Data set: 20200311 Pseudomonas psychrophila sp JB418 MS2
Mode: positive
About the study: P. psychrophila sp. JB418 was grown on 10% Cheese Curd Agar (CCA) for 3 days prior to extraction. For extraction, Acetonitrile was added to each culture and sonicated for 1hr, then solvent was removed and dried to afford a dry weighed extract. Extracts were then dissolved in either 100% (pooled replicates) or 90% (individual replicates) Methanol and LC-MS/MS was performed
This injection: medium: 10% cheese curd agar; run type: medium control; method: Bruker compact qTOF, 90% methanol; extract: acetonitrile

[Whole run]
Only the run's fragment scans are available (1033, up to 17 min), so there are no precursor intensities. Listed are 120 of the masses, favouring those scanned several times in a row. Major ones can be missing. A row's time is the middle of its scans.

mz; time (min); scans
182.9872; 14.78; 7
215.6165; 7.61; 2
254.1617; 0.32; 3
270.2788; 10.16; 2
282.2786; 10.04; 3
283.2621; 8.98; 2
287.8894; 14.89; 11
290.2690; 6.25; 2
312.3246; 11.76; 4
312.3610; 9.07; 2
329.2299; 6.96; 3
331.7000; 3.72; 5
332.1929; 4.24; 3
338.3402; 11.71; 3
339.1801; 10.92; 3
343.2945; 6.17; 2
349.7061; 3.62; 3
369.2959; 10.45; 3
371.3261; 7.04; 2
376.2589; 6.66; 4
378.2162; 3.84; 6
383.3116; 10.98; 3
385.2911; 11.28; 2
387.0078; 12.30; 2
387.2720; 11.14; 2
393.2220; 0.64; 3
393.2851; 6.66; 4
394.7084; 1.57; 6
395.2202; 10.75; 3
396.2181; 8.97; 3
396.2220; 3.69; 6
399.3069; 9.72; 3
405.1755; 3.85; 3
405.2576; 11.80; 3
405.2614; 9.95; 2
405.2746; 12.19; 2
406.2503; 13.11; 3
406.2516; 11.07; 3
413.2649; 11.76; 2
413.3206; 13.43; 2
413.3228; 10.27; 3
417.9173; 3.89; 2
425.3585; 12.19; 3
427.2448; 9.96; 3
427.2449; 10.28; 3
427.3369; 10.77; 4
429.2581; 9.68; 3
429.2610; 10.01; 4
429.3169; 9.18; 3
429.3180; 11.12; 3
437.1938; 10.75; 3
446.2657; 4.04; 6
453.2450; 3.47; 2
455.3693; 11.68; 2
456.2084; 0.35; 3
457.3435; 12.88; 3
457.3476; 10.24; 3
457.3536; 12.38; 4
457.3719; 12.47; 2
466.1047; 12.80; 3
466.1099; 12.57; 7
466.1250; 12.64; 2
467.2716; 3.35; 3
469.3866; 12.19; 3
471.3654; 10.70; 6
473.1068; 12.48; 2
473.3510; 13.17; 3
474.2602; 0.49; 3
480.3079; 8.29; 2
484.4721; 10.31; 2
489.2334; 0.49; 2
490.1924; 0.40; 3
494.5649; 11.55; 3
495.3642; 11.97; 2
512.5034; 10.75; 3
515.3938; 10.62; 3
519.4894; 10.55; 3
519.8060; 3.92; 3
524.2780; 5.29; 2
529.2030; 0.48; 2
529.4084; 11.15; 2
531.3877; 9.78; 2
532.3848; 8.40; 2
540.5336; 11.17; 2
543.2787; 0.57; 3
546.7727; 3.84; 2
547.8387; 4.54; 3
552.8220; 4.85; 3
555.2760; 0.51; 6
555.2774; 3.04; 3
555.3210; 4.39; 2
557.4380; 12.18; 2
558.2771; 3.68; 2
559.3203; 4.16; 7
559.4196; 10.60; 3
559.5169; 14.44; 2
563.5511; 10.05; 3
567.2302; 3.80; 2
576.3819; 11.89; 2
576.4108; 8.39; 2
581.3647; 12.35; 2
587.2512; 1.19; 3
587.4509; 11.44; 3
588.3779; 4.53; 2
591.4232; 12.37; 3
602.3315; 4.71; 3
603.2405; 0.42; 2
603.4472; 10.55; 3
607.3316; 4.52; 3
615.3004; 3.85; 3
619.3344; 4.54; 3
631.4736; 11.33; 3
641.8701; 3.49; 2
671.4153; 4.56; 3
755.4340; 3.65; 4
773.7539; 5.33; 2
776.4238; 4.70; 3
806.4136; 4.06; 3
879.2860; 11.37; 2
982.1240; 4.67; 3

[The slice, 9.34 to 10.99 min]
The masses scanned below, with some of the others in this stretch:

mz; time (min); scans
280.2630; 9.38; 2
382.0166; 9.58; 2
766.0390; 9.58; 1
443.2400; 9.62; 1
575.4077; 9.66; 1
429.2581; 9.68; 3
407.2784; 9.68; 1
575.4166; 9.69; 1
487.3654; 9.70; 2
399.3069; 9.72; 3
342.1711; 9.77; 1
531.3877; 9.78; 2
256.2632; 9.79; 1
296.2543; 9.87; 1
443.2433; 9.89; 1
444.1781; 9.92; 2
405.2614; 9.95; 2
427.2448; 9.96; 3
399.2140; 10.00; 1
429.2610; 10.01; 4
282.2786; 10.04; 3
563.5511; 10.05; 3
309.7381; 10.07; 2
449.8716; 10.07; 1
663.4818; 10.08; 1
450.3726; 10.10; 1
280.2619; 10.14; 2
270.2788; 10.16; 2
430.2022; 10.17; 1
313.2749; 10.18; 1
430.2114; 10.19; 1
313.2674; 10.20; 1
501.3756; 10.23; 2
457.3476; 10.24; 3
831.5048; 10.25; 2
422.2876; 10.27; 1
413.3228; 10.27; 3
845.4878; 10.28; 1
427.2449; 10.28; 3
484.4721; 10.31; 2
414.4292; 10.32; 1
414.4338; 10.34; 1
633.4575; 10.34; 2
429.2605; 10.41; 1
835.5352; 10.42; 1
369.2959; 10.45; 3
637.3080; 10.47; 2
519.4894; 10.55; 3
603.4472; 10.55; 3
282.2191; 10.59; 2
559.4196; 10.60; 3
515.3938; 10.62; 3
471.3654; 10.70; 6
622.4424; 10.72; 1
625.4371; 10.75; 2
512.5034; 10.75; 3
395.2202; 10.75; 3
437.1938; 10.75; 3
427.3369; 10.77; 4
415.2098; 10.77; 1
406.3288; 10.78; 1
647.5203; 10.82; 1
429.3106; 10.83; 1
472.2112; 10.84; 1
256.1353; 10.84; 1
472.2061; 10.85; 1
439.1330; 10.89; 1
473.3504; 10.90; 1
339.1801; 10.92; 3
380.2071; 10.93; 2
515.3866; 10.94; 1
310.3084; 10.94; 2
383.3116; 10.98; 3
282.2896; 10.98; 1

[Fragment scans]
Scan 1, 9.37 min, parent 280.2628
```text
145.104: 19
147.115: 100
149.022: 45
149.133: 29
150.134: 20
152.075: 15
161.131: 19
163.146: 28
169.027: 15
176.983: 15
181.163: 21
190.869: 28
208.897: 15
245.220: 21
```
Ion formula probably C18H34NO+. Some main peaks are unassigned, so the spectrum may be mixed.

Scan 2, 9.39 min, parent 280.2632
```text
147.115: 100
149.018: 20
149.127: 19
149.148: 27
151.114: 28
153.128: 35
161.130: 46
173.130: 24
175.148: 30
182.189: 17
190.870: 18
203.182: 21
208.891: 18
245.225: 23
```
Composition C18H34NO+; not identified further. Some main peaks are unassigned, so the spectrum may be mixed.

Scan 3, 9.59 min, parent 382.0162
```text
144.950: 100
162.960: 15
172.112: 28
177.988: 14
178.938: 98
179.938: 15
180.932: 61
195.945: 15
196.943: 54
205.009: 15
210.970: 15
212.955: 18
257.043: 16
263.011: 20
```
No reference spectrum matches. No formula scored well. Neutral losses: C8H13NO5 to 178.938. Fragments with one fitting formula: 172.112 C12H14N+.

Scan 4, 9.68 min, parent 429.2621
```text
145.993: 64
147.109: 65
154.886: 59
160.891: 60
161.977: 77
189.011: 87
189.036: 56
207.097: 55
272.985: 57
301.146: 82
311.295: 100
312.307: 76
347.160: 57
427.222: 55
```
Ion formula probably C24H38NaO5+. Another ion of the same compound would help confirm this.

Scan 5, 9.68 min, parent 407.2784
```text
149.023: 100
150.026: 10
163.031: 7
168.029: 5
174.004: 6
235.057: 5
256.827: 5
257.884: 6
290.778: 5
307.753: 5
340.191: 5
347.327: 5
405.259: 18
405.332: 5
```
Ion formula probably C24H39O5+. Confidence 0.81. Class: Benzene and substituted derivatives.
Peaks: 149.023 C8H5O3+

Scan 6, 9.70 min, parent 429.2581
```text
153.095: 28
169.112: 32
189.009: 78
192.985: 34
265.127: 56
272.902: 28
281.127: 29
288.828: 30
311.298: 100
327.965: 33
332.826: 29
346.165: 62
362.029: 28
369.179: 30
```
Ion formula probably C24H38NaO5+. Another ion of the same compound would help confirm this.

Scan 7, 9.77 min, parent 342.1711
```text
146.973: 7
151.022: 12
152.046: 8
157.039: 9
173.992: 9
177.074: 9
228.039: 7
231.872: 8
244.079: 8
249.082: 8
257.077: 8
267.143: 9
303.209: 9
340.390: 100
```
Ion formula probably C20H24NO4+. A better scan would help confirm this. Some main peaks are unassigned, so the spectrum may be mixed.

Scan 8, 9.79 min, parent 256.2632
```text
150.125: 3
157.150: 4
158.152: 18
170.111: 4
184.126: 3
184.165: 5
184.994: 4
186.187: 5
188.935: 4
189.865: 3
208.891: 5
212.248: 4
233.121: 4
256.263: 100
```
Ion formula probably C16H34NO+.

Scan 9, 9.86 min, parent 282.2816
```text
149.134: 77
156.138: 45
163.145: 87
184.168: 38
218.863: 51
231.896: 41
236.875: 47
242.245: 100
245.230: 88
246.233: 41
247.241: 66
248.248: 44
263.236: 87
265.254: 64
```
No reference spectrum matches. No formula scored well. Neutral losses: NH3 to 265.254.

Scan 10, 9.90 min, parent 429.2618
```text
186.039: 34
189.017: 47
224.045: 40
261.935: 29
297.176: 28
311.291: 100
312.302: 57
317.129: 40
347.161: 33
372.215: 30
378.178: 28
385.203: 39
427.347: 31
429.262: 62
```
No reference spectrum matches. No formula scored well.

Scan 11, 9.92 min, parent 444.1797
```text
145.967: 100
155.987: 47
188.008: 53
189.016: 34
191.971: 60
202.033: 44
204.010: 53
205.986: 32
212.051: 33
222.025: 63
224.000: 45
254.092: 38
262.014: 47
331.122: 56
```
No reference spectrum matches. Tentative formulas, best first: C19H30N3O7S+ 0.09.

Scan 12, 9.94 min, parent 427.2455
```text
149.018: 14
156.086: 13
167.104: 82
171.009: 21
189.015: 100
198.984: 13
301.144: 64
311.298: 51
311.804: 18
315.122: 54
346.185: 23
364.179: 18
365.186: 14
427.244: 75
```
Ion formula probably C24H36NaO5+.

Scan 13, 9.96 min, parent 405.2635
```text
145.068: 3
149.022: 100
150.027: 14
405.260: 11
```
Ion formula probably C24H37O5+. Confidence 0.81.
Peaks: 149.022 C8H5O3+; 405.260 precursor

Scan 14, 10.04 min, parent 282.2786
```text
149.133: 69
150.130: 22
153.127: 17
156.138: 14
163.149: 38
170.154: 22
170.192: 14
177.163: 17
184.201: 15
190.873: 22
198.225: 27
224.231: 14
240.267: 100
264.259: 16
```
Composition C18H36NO+; not identified further.

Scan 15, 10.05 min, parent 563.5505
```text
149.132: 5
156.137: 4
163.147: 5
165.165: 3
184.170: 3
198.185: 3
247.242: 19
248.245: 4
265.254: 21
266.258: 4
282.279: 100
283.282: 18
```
Ion formula probably C36H71N2O2+. This spectrum alone may not be enough to confirm it. Confidence 0.55.
Peaks: 149.132 C11H17+; 156.137 C9H18NO+; 247.242 C18H31+; 282.279 C18H36NO+

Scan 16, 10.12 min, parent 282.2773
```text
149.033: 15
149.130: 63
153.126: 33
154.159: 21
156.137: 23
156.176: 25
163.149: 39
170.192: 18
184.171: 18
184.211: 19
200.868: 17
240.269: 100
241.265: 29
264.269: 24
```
Ion formula probably C18H36NO+. A better scan would help confirm this. Some main peaks are unassigned, so the spectrum may be mixed.

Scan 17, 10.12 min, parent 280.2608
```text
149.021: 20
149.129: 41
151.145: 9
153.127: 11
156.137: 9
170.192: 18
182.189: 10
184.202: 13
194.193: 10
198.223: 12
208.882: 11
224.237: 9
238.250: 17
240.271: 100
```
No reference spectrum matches. No formula scored well. Neutral losses: C2H2O to 238.250.

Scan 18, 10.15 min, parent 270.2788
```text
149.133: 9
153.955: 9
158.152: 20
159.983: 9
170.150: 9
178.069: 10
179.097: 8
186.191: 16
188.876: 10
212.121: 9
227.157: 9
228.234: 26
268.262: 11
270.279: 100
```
Ion formula probably C17H36NO+.

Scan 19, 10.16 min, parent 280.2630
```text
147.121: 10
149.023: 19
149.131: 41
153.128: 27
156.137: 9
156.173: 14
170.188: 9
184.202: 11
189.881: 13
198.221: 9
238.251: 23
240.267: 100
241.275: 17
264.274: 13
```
Ion formula probably C18H34NO+. Confidence 0.66.
Peaks: 149.131 C11H17+; 153.128 C10H17O+; 156.137 C9H18NO+; 198.221 C13H28N+ loss of C5H6O; 238.251 C16H32N+ loss of C2H2O

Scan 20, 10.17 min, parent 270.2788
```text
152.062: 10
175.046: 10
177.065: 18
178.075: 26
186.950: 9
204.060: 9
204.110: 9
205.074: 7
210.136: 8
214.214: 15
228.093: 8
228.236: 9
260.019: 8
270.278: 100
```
Ion formula probably C17H36NO+. A better scan would help confirm this.

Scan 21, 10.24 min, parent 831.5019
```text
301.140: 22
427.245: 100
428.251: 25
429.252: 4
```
Composition C48H72NaO10+; not identified further. A better scan would help confirm this. Confidence 0.96.
Peaks: 301.140 C16H22NaO4+

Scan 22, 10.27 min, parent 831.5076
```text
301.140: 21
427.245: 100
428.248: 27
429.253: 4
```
Ion formula probably C48H72NaO10+. A better scan would help confirm this. Confidence 0.88.
Peaks: 301.140 C16H22NaO4+

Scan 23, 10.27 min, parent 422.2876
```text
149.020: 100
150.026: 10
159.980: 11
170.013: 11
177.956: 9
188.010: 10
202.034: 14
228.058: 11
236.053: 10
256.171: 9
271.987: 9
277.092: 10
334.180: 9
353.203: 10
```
Ion formula probably C24H40NO5+. A better scan would help confirm this. Some main peaks are unassigned, so the spectrum may be mixed.

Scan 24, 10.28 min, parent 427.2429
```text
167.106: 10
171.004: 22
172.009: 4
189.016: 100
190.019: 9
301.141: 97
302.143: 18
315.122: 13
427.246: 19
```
C24H36NaO5+; most likely C24H36O5 as [M+Na]+. No structure assigned. Confidence 0.99. Class: Benzene and substituted derivatives.
Peaks: 167.106 C10H15O2+; 189.016 C8H6NaO4+; 301.141 C16H22NaO4+; 427.246 precursor
Possible structures for C24H36O5 [M+Na]+ (probability): 2-O-octanoyl 1-O-octyl benzene-1,2-dicarboxylate, CCCCCCCCOC(=O)c1ccccc1C(=O)OC(=O)CCCCCCC 0.49; CCCCC(CC)COC(=O)c1ccccc1C(=O)OC(=O)C(CC)CCCC (in silico) 0.03; something else 0.48

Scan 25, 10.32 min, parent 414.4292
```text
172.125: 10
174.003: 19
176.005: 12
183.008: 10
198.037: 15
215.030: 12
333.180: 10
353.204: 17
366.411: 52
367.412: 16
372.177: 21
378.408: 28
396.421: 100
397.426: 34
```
Ion formula probably C26H56NO2+. Confidence 0.57.
Peaks: 366.411 C25H52N+ loss of CH4O2; 378.408 C26H52N+ loss of 2 H2O; 396.421 C26H54NO+ loss of H2O

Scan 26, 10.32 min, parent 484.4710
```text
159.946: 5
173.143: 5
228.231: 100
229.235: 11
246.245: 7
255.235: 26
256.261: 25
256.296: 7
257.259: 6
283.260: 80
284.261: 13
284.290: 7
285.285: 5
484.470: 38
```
Ion formula probably C30H62NO3+. A better scan would help confirm this.

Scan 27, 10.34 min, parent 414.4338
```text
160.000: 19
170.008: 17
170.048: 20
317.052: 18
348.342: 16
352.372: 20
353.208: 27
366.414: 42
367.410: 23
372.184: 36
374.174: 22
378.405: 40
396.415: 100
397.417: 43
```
Ion formula probably C26H56NO2+. A better scan would help confirm this. Some main peaks are unassigned, so the spectrum may be mixed.

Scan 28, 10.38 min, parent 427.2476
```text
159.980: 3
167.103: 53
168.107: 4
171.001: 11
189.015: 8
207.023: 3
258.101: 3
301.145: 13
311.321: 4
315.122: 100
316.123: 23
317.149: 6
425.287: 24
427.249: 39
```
Ion formula probably C24H36NaO5+. A better scan would help confirm this. Confidence 0.73.
Peaks: 189.015 C8H6NaO4+; 301.145 C18H21O4+; 315.122 C16H20NaO5+; 427.249 precursor

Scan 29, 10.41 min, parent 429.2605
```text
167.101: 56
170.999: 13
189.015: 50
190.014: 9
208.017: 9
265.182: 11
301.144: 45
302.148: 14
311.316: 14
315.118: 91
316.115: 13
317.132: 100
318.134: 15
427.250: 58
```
Ion formula probably C24H38NaO5+.

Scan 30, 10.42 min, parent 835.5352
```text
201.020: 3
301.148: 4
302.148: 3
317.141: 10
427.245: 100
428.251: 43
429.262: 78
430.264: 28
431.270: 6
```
Composition C48H76NaO10+; not identified further. Confidence 1.00. Class: Steroids and steroid derivatives.

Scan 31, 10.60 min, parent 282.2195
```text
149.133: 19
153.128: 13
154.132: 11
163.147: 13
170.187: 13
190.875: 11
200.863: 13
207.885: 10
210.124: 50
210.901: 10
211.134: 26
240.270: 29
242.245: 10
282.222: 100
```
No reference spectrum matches. No formula scored well. Fragments with one fitting formula: 153.128 C10H17O+, 149.133 C11H17+.

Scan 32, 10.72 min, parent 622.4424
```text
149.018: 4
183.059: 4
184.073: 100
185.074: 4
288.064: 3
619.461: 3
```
Level 3: PC 24:0 | C32H64NO8P | [M+H]+.
Peaks: 184.073 C5H15NO4P+

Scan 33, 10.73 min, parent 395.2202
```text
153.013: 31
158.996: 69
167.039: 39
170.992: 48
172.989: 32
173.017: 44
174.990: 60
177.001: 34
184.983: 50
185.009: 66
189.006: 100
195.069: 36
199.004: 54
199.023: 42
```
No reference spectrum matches. Tentative formulas, best first: C17H35N2O6S+ 0.08.

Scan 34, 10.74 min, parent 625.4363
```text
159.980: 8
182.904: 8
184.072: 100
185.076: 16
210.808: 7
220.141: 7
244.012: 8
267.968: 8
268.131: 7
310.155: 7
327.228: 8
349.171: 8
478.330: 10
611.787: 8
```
Tentatively the lipid SM 29:5;O2 (C34H61N2O6P, [M+H]+). Confidence 0.57.
Peaks: 159.980 C4H3NO4P+; 184.072 C5H15NO4P+; 268.131 C10H23NO5P+; 310.155 C16H25NO3P+

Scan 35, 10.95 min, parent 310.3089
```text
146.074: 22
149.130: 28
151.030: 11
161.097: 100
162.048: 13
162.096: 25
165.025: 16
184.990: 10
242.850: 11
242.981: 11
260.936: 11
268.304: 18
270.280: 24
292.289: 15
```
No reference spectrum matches. No formula scored well.

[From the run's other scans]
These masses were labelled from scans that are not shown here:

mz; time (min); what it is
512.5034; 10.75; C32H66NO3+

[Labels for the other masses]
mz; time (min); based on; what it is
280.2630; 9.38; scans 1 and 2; tentatively C18H34NO+ (the spectrum may be mixed)
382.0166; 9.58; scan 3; unknown
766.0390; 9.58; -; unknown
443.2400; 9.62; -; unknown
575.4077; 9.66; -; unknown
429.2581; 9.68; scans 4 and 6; tentatively C24H38NaO5+
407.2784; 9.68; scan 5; tentatively C24H39O5+
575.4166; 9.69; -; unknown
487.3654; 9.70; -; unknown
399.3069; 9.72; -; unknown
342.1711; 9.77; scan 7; tentatively C20H24NO4+ (the spectrum may be mixed)
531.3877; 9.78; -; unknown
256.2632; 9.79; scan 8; tentatively C16H34NO+
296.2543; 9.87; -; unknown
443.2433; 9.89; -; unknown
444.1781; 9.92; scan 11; unknown
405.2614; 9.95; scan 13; tentatively C24H37O5+
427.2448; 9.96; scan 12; tentatively C24H36NaO5+
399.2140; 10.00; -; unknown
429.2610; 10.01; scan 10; unknown
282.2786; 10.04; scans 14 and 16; probably C18H36NO+
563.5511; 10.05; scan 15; tentatively C36H71N2O2+
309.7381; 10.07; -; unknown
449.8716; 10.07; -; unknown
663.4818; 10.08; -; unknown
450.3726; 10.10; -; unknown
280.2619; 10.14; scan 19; tentatively C18H34NO+
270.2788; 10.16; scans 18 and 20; tentatively C17H36NO+
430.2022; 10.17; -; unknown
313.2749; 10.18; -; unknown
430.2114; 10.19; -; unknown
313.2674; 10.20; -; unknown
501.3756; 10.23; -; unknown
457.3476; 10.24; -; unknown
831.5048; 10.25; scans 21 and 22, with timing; probably [2M+Na]+ of the molecule that gives 427.2449 (C24H36O5)
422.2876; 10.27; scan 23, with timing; probably [M+NH4]+ of the molecule that gives 427.2449 (C24H36O5)
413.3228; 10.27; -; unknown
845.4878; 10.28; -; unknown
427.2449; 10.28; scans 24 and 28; probably C24H36O5 [M+Na]+
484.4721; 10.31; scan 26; tentatively C30H62NO3+
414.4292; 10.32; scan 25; tentatively C26H56NO2+
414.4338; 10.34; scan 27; tentatively C26H56NO2+ (the spectrum may be mixed)
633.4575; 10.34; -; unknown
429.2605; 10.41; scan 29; tentatively C24H38NaO5+
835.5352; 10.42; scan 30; C48H76NaO10+
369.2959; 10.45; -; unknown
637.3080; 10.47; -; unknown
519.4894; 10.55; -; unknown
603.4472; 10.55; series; probably a PEG-type polymer or detergent, in a series with steps of C2H4O
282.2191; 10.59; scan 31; unknown
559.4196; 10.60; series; probably a PEG-type polymer or detergent, in a series with steps of C2H4O
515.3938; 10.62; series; probably a PEG-type polymer or detergent, in a series with steps of C2H4O
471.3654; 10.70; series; probably a PEG-type polymer or detergent, in a series with steps of C2H4O
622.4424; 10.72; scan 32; PC 24:0, C32H64NO8P [M+H]+
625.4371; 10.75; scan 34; tentatively SM 29:5;O2, C34H61N2O6P [M+H]+
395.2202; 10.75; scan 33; unknown
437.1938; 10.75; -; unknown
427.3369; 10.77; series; probably a PEG-type polymer or detergent, in a series with steps of C2H4O
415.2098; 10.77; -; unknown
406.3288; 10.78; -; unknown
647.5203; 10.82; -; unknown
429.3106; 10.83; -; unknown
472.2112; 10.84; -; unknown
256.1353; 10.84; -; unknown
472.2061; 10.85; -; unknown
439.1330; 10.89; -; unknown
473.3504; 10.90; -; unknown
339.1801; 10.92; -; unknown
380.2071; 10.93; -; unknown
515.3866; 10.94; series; probably a PEG-type polymer or detergent, in a series with steps of C2H4O
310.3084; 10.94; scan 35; unknown
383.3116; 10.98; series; probably a PEG-type polymer or detergent, in a series with steps of C2H4O
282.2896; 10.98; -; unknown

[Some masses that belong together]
- At 10.28 min, 3 masses probably come from one molecule, C24H36O5: 427.2449 [M+Na]+, 422.2876 [M+NH4]+ and 831.5048 [2M+Na]+.